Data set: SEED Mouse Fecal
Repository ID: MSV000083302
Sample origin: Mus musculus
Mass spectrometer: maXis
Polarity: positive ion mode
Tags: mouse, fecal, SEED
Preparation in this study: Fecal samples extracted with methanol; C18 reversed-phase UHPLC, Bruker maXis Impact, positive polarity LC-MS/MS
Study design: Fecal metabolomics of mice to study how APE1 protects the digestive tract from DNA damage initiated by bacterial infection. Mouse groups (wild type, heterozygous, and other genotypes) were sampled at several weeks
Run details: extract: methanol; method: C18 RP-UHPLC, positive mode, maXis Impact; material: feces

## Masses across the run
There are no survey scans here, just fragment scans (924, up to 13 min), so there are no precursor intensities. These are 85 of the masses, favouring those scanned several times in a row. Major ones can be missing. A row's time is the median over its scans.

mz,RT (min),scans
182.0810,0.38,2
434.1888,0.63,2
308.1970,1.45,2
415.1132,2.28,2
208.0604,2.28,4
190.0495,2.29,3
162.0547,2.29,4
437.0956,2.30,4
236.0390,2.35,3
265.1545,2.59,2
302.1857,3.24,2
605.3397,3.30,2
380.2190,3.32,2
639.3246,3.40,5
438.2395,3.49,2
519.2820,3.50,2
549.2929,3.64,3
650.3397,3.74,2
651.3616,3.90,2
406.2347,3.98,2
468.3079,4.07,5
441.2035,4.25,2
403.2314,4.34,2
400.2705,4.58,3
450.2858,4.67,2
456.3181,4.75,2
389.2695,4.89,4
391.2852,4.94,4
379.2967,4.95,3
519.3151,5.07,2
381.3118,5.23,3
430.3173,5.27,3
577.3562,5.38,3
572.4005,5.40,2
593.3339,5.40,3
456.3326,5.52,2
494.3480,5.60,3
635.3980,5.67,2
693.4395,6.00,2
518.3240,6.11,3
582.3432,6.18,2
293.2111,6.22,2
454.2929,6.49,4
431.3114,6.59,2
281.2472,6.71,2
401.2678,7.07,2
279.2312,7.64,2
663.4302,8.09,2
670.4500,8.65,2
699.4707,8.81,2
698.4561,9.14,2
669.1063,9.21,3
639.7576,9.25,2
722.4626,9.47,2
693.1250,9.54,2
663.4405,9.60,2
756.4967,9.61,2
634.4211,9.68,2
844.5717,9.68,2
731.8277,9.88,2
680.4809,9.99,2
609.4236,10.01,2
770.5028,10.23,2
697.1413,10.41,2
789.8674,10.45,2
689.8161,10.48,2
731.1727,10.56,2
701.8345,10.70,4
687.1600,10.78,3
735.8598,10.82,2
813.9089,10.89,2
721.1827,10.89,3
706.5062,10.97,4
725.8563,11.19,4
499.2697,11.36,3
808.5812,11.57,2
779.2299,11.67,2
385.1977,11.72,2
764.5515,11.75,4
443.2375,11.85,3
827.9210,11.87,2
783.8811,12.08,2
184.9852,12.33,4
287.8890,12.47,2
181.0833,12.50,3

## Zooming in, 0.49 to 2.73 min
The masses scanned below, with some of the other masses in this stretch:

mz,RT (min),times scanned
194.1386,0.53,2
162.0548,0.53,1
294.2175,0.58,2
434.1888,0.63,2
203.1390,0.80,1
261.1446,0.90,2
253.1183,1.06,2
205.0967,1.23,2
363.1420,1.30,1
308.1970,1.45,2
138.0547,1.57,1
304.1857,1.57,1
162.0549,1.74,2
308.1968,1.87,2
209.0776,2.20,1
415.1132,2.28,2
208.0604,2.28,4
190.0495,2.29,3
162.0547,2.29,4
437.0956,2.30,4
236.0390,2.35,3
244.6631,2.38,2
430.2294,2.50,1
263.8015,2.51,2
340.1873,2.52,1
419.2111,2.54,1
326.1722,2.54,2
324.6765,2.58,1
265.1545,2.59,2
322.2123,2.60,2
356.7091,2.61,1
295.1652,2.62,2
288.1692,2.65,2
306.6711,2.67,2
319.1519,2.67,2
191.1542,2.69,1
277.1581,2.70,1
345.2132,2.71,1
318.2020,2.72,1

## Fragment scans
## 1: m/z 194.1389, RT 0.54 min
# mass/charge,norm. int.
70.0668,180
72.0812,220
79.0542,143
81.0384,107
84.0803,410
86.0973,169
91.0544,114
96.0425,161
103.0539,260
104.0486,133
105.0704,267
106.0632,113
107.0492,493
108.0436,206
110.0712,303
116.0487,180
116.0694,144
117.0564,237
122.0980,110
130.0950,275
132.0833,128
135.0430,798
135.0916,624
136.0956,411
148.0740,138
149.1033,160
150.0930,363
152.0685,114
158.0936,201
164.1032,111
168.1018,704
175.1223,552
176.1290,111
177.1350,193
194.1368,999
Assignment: Ion formula probably C9H16N5+. This spectrum alone may not be enough to confirm it.

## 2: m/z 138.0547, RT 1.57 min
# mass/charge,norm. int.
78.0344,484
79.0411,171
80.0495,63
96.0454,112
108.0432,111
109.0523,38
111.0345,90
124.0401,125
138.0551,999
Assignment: Ion formula C7H8NO2+; adduct and structure open. Estimated probability 1.00. Class: Pyridines and derivatives.
Peak assignments:
- 78.0344 C5H4N+ (C2H4O2 lost)
- 79.0411 C5H5N+•
- 80.0495 C5H6N+ (C2H2O2 lost)
- 96.0454 C5H6NO+ (C2H2O lost)
- 108.0432 C6H6NO+ (CH2O lost)
- 124.0401 C6H6NO2+ (CH2 lost)
- 138.0551 C7H8NO2+ precursor

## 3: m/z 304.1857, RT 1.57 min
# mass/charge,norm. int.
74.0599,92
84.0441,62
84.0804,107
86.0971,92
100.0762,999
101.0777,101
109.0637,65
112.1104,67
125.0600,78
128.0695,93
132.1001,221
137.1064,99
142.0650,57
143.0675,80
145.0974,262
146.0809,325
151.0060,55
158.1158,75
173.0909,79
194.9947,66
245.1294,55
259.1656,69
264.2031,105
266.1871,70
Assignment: Likely formula C13H25N3O5 ([M+H]+, ion C13H26N3O5+). Estimated probability 0.98.
Peak assignments:
- 74.0599 C3H8NO+
- 84.0441 C4H6NO+
- 84.0804 C5H10N+
- 86.0971 C5H12N+
- 100.0762 C5H10NO+
- 109.0637 C7H9O+
- 125.0600 C7H9O2+
- 128.0695 C6H10NO2+
- 137.1064 C8H13N2+
- 142.0650 C10H8N+
- 145.0974 C6H13N2O2+
- 146.0809 C6H12NO3+
- 173.0909 C7H13N2O3+
- 259.1656 C12H23N2O4+ (CH3NO lost)

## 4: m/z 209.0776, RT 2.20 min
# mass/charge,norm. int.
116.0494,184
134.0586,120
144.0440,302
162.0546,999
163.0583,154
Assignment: No annotation.

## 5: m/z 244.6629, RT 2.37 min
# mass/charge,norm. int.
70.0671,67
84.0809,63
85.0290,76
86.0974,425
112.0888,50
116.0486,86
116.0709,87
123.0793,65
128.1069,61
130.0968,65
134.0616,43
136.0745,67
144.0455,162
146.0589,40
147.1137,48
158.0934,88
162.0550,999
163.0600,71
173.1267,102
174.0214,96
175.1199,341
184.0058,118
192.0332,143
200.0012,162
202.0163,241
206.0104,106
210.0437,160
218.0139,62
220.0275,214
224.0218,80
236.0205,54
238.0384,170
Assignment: Unassigned.

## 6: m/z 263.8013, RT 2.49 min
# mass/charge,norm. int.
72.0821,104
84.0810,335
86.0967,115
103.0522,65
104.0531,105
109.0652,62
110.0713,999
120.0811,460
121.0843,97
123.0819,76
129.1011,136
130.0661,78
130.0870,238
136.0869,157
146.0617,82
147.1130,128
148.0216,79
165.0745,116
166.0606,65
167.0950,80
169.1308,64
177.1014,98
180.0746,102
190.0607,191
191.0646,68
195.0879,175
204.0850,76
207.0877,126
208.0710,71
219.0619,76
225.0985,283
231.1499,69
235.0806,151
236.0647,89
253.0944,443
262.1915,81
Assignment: Unassigned.

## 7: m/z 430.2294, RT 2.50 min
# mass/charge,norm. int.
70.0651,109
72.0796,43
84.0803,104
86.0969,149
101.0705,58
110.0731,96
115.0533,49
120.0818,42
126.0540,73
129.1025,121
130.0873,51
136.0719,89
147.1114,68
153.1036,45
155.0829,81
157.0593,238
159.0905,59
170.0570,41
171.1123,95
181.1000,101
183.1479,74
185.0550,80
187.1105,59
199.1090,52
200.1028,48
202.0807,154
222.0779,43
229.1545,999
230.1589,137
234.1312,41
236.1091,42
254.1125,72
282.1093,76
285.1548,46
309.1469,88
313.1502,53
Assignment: Likely formula C18H31N5O7 ([M+H]+, ion C18H32N5O7+). Estimated probability 0.76.
Peak assignments:
- 70.0651 C4H8N+
- 72.0796 C4H10N+
- 84.0803 C5H10N+
- 86.0969 C5H12N+
- 101.0705 C4H9N2O+
- 115.0533 C9H7+
- 120.0818 C8H10N+
- 126.0540 C6H8NO2+
- 129.1025 C6H13N2O+
- 130.0873 C6H12NO2+
- 136.0719 C3H10N3O3+
- 159.0905 C10H11N2+
- 171.1123 C8H15N2O2+
- 181.1000 C14H13+
- 183.1479 C10H19N2O+
- 185.0550 C7H9N2O4+
- 187.1105 C13H15O+
- 200.1028 C8H14N3O3+
- 202.0807 C7H12N3O4+
- 222.0779 C12H8N5+
- 229.1545 C11H21N2O3+
- 254.1125 C11H16N3O4+
- 285.1548 C12H21N4O4+
- 313.1502 C13H21N4O5+

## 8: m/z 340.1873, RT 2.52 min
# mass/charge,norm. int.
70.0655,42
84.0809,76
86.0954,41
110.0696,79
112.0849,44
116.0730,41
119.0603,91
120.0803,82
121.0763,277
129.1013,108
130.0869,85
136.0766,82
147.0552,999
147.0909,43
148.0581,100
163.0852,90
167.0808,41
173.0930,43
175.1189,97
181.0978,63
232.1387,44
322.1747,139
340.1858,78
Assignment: Ion formula probably C16H26N3O5+. A better scan would help confirm this. Estimated probability 0.73.
Peak assignments:
- 70.0655 C4H8N+
- 84.0809 C5H10N+
- 86.0954 C5H12N+
- 119.0603 C7H7N2+
- 120.0803 C8H10N+
- 121.0763 C7H9N2+
- 129.1013 C6H13N2O+
- 130.0869 C6H12NO2+
- 136.0766 C8H10NO+
- 147.0552 C8H7N2O+
- 147.0909 C9H11N2+
- 163.0852 C9H11N2O+
- 167.0808 C8H11N2O2+
- 173.0930 C7H13N2O3+
- 181.0978 C9H13N2O2+
- 322.1747 C16H24N3O4+ (H2O lost)
- 340.1858 C16H26N3O5+ precursor

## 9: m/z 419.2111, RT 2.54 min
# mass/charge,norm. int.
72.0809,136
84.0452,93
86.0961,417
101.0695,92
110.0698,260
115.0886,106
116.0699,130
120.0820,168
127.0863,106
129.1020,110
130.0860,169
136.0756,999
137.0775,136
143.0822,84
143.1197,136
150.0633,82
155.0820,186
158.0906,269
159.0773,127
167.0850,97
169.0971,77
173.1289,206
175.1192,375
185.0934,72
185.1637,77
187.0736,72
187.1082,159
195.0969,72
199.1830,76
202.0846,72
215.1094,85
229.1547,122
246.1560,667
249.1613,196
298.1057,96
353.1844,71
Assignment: Fragments with one fitting formula: 116.0699 C5H10NO2+, 86.0961 C5H12N+, 84.0452 C4H6NO+, 72.0809 C4H10N+.

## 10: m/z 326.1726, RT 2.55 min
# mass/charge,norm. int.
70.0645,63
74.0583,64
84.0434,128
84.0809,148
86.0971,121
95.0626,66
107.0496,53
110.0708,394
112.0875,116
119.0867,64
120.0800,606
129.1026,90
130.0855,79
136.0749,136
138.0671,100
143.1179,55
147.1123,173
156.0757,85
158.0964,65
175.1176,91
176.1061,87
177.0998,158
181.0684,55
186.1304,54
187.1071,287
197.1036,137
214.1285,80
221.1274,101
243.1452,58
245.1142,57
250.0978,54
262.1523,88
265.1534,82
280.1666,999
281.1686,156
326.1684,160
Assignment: Ion formula probably C15H24N3O5+. A better scan would help confirm this. Estimated probability 0.70.
Peak assignments:
- 70.0645 C4H8N+
- 84.0434 C4H6NO+
- 84.0809 C5H10N+
- 86.0971 C5H12N+
- 107.0496 C7H7O+
- 110.0708 C5H8N3+
- 112.0875 C5H10N3+
- 120.0800 C8H10N+
- 129.1026 C6H13N2O+
- 130.0855 C6H12NO2+
- 136.0749 C8H10NO+
- 143.1179 C7H15N2O+
- 147.1123 C6H15N2O2+
- 156.0757 C6H10N3O2+
- 158.0964 C11H12N+
- 176.1061 C11H14NO+
- 187.1071 C8H15N2O3+
- 197.1036 C10H15NO3+•
- 221.1274 C12H17N2O2+
- 245.1142 C10H17N2O5+ (C5H7N lost)
- 265.1534 C14H21N2O3+ (CH3NO2 lost)
- 280.1666 C14H22N3O3+ (CH2O2 lost)
- 326.1684 C15H24N3O5+ precursor

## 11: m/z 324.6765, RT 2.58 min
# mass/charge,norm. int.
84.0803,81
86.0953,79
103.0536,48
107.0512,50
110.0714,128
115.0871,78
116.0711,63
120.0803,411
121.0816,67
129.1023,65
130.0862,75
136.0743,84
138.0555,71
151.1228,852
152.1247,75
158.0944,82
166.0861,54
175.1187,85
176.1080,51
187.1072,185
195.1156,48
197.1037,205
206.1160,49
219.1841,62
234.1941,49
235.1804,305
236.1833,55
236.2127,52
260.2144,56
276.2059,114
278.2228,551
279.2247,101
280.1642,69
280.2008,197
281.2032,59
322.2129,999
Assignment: Fragments with one fitting formula: 120.0803 C8H10N+, 116.0711 C5H10NO2+, 115.0871 C5H11N2O+, 86.0953 C5H12N+, 84.0803 C5H10N+.

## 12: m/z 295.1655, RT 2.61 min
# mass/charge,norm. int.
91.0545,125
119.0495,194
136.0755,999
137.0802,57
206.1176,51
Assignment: [M+H]+ of C15H22N2O4; probably H-Tyr-Ile-OH, CCC(C)C(NC(=O)C(N)Cc1ccc(O)cc1)C(=O)O or a near isomer. Estimated probability 0.83. Class: Carboxylic acids and derivatives.
Structure candidates for C15H22N2O4 [M+H]+, most likely first:
- H-Tyr-Ile-OH, CCC(C)C(NC(=O)C(N)Cc1ccc(O)cc1)C(=O)O 0.36
- H-Tyr-Leu-OH, CC(C)CC(NC(=O)C(N)Cc1ccc(O)cc1)C(=O)O 0.19
- H-Leu-Tyr-OH, CC(C)CC(N)C(=O)NC(Cc1ccc(O)cc1)C(=O)O 0.04
- something else 0.41
Peak assignments:
- 91.0545 C7H7+
- 119.0495 C8H7O+
- 136.0755 C8H10NO+
- 206.1176 C12H16NO2+ (C3H7NO2 lost)

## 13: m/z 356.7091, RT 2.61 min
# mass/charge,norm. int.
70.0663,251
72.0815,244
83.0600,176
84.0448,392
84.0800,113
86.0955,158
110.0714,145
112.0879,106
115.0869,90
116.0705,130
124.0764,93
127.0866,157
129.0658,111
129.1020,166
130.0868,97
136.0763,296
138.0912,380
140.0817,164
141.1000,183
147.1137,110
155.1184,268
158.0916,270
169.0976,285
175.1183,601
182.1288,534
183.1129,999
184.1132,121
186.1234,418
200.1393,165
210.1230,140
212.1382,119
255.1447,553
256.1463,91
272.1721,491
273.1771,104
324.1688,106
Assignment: Fragments with one fitting formula: 155.1184 C8H15N2O+, 136.0763 C8H10NO+, 130.0868 C6H12NO2+, 124.0764 C7H10NO+, 116.0705 C5H10NO2+, 115.0869 C5H11N2O+, 86.0955 C5H12N+, 84.0800 C5H10N+, 84.0448 C4H6NO+, 83.0600 C4H7N2+, 72.0815 C4H10N+.

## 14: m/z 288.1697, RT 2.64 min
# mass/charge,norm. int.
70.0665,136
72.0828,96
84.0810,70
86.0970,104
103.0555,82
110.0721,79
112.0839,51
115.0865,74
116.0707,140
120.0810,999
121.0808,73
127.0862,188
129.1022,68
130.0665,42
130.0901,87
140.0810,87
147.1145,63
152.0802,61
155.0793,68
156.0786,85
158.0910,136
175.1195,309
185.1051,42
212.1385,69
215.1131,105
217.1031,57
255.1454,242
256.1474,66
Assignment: Fragments with one fitting formula: 120.0810 C8H10N+, 116.0707 C5H10NO2+, 115.0865 C5H11N2O+, 86.0970 C5H12N+, 84.0810 C5H10N+.

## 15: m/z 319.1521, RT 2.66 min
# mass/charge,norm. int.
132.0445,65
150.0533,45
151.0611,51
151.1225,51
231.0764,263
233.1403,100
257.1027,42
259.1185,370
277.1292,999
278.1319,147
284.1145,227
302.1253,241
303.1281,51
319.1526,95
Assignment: Ion formula probably C14H19N6O3+. A better scan would help confirm this. Estimated probability 0.74.
Peak assignments:
- 132.0445 C8H6NO+
- 151.0611 C6H7N4O+
- 151.1225 C9H15N2+
- 231.0764 C12H11N2O3+ (C2H8N4 lost)
- 233.1403 C12H17N4O+ (C2H2N2O2 lost)
- 257.1027 C13H13N4O2+ (CH6N2O lost)
- 259.1185 C13H15N4O2+ (CH4N2O lost)
- 277.1292 C13H17N4O3+ (CH2N2 lost)
- 284.1145 C14H14N5O2+ (H2O + NH3 lost)
- 302.1253 C14H16N5O3+ (NH3 lost)
- 319.1526 C14H19N6O3+ precursor

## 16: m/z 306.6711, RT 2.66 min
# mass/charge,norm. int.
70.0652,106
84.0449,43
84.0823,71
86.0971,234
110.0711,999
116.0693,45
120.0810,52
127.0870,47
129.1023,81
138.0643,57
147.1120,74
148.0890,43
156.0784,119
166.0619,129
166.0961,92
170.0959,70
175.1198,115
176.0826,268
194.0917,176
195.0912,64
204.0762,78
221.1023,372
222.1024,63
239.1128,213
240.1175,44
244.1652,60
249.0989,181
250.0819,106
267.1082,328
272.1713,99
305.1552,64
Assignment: Fragments with one fitting formula: 86.0971 C5H12N+, 70.0652 C4H8N+.

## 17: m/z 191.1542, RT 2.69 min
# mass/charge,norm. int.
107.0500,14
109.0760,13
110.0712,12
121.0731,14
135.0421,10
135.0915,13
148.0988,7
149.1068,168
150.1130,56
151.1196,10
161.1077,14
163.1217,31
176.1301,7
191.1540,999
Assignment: Ion formula C12H19N2+; adduct and structure open. Estimated probability 0.99.
Peak assignments:
- 109.0760 C6H9N2+ (C6H10 lost)
- 135.0915 C8H11N2+ (C4H8 lost)
- 149.1068 C9H13N2+ (C3H6 lost)
- 161.1077 C10H13N2+ (C2H6 lost)
- 163.1217 C10H15N2+ (C2H4 lost)
- 191.1540 C12H19N2+ precursor

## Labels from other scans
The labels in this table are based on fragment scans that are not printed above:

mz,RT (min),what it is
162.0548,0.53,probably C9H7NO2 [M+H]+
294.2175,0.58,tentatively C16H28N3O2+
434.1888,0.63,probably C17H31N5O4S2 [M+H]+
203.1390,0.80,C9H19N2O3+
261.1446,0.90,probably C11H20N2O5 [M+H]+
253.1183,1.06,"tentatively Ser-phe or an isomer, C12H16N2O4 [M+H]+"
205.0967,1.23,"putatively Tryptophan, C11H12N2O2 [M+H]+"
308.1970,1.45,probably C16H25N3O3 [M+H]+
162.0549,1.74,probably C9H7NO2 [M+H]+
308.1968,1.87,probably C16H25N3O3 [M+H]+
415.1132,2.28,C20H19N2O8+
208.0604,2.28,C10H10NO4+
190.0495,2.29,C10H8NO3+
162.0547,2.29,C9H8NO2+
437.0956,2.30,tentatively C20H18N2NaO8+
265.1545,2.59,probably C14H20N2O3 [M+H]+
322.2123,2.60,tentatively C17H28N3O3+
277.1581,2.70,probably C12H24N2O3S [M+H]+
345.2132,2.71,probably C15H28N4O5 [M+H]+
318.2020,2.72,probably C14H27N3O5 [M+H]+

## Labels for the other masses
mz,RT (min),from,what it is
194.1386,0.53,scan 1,tentatively C9H16N5+
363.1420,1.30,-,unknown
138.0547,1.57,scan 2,C7H8NO2+
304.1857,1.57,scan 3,probably C13H25N3O5 [M+H]+
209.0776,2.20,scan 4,unknown
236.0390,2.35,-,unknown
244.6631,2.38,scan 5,unknown
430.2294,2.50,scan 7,probably C18H31N5O7 [M+H]+
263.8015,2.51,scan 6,unknown
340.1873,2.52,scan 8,tentatively C16H26N3O5+
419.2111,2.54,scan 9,unknown
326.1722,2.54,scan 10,tentatively C15H24N3O5+
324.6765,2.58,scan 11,unknown
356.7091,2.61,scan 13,unknown
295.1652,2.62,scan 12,"likely H-Tyr-Ile-OH or an isomer, C15H22N2O4 [M+H]+"
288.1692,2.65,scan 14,unknown
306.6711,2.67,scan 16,unknown
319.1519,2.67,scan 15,tentatively C14H19N6O3+
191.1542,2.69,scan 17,C12H19N2+